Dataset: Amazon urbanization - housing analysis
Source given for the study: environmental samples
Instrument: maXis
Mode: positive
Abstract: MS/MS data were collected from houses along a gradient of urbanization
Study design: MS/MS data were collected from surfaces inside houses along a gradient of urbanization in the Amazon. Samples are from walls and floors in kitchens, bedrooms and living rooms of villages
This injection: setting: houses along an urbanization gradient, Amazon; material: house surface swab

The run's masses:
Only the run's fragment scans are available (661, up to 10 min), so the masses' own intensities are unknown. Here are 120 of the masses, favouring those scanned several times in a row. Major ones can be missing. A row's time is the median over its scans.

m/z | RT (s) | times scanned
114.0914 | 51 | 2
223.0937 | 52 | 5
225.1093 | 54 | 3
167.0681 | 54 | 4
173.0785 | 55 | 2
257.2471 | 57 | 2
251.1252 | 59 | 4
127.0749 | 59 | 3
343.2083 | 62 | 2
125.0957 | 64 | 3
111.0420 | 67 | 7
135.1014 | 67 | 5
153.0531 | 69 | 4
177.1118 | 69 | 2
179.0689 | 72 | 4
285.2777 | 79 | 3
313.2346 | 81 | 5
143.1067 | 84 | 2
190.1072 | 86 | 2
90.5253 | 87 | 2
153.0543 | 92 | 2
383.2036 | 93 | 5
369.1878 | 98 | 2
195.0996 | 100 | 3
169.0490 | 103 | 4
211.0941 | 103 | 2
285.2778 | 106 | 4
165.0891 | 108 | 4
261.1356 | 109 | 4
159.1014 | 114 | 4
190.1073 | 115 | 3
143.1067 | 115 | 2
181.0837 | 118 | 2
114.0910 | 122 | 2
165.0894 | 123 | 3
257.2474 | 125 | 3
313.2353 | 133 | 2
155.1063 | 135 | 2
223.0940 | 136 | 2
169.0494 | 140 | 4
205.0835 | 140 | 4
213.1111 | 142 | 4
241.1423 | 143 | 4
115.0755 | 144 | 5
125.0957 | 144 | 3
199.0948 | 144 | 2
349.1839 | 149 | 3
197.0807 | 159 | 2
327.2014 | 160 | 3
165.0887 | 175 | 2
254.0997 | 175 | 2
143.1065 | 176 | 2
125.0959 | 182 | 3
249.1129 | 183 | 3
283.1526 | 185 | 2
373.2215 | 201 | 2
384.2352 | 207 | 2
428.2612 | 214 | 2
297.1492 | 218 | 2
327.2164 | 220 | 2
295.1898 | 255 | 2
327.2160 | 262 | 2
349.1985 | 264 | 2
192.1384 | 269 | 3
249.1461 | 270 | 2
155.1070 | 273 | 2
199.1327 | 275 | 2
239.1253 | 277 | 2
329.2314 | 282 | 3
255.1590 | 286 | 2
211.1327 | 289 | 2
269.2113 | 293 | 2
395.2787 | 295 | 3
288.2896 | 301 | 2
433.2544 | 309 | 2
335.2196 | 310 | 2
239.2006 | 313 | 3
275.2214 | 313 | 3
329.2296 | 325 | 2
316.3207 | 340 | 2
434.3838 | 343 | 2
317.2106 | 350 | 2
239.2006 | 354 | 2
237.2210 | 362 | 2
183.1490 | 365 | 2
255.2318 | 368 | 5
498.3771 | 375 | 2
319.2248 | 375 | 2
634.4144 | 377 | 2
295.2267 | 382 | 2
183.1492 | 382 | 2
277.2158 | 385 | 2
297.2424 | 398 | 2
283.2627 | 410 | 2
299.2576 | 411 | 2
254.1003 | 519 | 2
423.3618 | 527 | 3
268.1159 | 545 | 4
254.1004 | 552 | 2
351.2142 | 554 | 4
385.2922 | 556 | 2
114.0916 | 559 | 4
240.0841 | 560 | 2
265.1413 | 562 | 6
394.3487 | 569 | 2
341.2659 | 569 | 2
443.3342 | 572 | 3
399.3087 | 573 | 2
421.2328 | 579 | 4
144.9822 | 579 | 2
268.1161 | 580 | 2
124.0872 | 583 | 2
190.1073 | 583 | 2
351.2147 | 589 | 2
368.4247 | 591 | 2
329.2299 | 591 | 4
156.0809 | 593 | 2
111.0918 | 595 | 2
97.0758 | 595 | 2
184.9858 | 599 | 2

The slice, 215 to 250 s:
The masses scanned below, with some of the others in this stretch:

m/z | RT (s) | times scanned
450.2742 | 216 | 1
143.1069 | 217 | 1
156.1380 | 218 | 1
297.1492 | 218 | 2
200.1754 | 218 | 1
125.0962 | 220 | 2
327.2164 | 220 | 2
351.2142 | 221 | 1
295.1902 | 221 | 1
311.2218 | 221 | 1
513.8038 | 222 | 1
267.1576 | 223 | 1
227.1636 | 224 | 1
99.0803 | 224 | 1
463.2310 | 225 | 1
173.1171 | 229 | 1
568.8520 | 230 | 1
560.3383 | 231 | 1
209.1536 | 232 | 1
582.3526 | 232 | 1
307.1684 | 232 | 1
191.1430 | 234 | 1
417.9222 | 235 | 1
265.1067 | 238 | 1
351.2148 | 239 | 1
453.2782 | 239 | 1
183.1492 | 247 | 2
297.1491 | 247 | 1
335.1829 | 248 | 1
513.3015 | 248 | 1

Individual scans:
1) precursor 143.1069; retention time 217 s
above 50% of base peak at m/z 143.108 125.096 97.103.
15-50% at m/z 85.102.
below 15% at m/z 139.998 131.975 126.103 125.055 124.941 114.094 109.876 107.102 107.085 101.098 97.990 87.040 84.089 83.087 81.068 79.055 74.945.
C8H15O2+; most likely C8H14O2 as [M+H]+. No structure assigned.

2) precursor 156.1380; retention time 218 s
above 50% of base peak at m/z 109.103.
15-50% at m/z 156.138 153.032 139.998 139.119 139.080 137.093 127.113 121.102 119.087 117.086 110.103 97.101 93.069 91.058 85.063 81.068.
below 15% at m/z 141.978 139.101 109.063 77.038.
Best ion formula, uncertain: C9H18NO+.

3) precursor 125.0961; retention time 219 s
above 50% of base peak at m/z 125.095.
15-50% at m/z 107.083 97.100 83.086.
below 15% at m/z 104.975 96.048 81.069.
C8H13O+; most likely C8H12O as [M+H]+. No structure assigned.
Structure candidates for C8H12O [M+H]+, most likely first:
2,6-Octadienal, CC=CCCC=CC=O: 0.15
6-methylhepta-2,5-dienal, CC(C)=CCC=CC=O: 0.06
3,5-dimethylhexa-2,4-dienal, CC(C)=CC(C)=CC=O: 0.05
2-methylhepta-2,5-dienal, CC=CCC=C(C)C=O: 0.04
not listed: 0.70
Peak formulas, by exact mass:
81.069: C6H9+
83.086: C6H11+
97.100: C7H13+
125.095: precursor

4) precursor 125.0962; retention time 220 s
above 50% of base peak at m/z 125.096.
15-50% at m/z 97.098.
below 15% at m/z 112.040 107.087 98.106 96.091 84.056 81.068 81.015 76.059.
Best ion formula, uncertain: C8H13O+.

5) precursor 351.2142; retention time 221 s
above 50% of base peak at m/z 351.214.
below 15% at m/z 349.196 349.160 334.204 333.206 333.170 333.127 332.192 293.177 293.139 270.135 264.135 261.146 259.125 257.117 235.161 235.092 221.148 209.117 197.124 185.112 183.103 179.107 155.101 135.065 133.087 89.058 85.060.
Best ion formula, uncertain: C18H32NaO5+. This spectrum alone may not be enough to confirm it.

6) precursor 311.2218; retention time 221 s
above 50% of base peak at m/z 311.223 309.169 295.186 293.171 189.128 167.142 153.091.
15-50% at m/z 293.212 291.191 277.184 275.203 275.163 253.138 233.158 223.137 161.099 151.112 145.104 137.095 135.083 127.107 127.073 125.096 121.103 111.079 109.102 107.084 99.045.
Best ion formula, uncertain: C18H31O4+.

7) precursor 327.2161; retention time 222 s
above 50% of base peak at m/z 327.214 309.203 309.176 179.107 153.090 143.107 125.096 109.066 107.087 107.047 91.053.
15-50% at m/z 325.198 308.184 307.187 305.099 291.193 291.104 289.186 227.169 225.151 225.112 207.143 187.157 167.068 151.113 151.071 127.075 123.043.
Best ion formula, uncertain: C18H31O5+.

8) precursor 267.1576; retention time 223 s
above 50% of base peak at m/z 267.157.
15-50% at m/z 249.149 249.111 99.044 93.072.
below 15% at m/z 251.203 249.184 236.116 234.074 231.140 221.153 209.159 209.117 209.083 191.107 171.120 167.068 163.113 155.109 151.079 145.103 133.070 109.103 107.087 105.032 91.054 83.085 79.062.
Best ion formula, uncertain: C15H23O4+.

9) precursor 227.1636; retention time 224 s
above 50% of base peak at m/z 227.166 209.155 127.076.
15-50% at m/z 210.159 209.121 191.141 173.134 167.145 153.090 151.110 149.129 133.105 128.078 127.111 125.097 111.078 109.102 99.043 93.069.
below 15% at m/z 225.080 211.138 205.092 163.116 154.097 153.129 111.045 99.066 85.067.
Composition C13H23O3+; not identified further.

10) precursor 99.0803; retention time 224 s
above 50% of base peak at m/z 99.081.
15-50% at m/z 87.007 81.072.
Best ion formula, uncertain: C6H11O+. Another ion of the same compound would help confirm this.

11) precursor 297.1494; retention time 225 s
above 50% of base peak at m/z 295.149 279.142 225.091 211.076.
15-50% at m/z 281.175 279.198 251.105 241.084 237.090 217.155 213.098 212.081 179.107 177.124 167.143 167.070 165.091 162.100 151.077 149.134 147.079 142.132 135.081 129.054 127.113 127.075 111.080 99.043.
Best ion formula, uncertain: C19H21O3+. Another ion of the same compound would help confirm this.

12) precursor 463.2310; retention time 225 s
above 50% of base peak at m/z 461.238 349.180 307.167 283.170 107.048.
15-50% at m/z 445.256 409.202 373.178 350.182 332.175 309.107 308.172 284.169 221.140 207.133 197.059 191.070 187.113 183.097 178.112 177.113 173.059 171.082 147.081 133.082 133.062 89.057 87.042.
Best ion formula, uncertain: C25H35O8+. This scan alone may not settle the call. Some main peaks are unassigned, so the spectrum may be mixed.

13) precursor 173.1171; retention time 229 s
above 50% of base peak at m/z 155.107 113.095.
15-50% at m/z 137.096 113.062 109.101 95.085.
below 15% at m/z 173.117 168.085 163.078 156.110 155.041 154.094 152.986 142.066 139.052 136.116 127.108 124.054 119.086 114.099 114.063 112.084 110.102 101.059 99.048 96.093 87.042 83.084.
C9H17O3+; most likely C9H16O3 as [M+H]+. No structure assigned.
Peak formulas, by exact mass:
95.085: C7H11+
101.059: C5H9O2+
109.101: C8H13+
113.095: C7H13O+
119.086: C9H11+
137.096: C9H13O+
155.107: C9H15O2+
173.117: precursor

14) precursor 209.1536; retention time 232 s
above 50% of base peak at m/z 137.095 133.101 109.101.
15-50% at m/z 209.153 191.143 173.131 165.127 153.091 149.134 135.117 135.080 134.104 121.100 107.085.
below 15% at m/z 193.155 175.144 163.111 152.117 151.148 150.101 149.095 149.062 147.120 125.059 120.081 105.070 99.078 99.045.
Composition C13H21O2+; not identified further.
Peak formulas, by exact mass:
105.070: C8H9+
107.085: C8H11+
109.101: C8H13+
121.100: C9H13+
125.059: C7H9O2+
133.101: C10H13+
135.080: C9H11O+
135.117: C10H15+
137.095: C9H13O+
149.095: C10H13O+
151.148: C11H19+
153.091: C9H13O2+
163.111: C11H15O+
165.127: C11H17O+
173.131: C13H17+
191.143: C13H19O+
209.153: precursor

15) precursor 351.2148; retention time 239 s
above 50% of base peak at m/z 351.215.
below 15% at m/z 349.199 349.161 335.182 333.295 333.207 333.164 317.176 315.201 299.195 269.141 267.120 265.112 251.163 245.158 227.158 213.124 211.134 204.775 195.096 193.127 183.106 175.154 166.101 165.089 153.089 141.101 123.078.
Best ion formula, uncertain: C18H32NaO5+. This spectrum alone may not be enough to confirm it.

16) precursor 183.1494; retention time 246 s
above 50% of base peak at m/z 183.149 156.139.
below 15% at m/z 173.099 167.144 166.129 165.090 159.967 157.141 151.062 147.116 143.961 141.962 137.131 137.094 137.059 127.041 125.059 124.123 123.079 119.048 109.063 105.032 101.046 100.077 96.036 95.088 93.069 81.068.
C10H19N2O+; most likely C10H18N2O as [M+H]+. No structure assigned.
Peak formulas, by exact mass:
93.069: C7H9+
156.139: C9H18NO+
183.149: precursor

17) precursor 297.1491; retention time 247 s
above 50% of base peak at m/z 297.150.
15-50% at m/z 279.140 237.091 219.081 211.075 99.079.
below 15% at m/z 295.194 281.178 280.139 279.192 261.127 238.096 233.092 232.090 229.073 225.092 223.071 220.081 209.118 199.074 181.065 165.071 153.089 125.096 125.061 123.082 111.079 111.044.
Best ion formula, uncertain: C19H21O3+.

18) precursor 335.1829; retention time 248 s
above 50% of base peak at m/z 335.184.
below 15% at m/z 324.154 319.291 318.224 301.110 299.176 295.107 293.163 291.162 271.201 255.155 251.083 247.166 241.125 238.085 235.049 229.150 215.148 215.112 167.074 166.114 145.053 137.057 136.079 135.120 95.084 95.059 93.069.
Best ion formula, uncertain: C17H28NaO5+. This spectrum alone may not be enough to confirm it.

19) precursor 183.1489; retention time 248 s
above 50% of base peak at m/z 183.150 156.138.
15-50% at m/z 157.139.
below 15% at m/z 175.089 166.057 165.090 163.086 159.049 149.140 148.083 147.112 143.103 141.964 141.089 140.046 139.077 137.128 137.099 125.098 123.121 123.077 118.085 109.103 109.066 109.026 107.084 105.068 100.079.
C10H19N2O+; most likely C10H18N2O as [M+H]+. No structure assigned. This scan alone may not settle the call.
Peak formulas, by exact mass:
156.138: C9H18NO+
183.150: precursor

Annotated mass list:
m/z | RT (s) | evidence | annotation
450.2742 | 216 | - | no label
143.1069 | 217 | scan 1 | probably C8H14O2 [M+H]+
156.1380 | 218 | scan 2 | tentatively C9H18NO+
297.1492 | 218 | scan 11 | tentatively C19H21O3+
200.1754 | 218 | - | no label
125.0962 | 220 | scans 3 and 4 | probably C8H12O [M+H]+
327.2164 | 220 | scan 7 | tentatively C18H31O5+
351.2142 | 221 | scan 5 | tentatively C18H32NaO5+
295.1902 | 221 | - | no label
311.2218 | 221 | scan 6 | tentatively C18H31O4+
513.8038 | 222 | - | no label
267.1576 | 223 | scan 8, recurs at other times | tentatively C15H23O4+ (perhaps background, or a peak's tail)
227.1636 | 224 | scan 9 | probably C13H23O3+
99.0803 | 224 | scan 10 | tentatively C6H11O+
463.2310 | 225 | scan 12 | tentatively C25H35O8+ (the spectrum may be mixed)
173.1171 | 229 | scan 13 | probably C9H16O3 [M+H]+
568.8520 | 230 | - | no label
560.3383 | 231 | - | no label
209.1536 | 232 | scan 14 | C13H21O2+
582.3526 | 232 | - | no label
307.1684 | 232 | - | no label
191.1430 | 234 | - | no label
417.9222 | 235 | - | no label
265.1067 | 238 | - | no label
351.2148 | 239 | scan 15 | tentatively C18H32NaO5+
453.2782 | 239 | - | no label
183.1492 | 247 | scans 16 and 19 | probably C10H18N2O [M+H]+
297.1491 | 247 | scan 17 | tentatively C19H21O3+
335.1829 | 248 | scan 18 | tentatively C17H28NaO5+
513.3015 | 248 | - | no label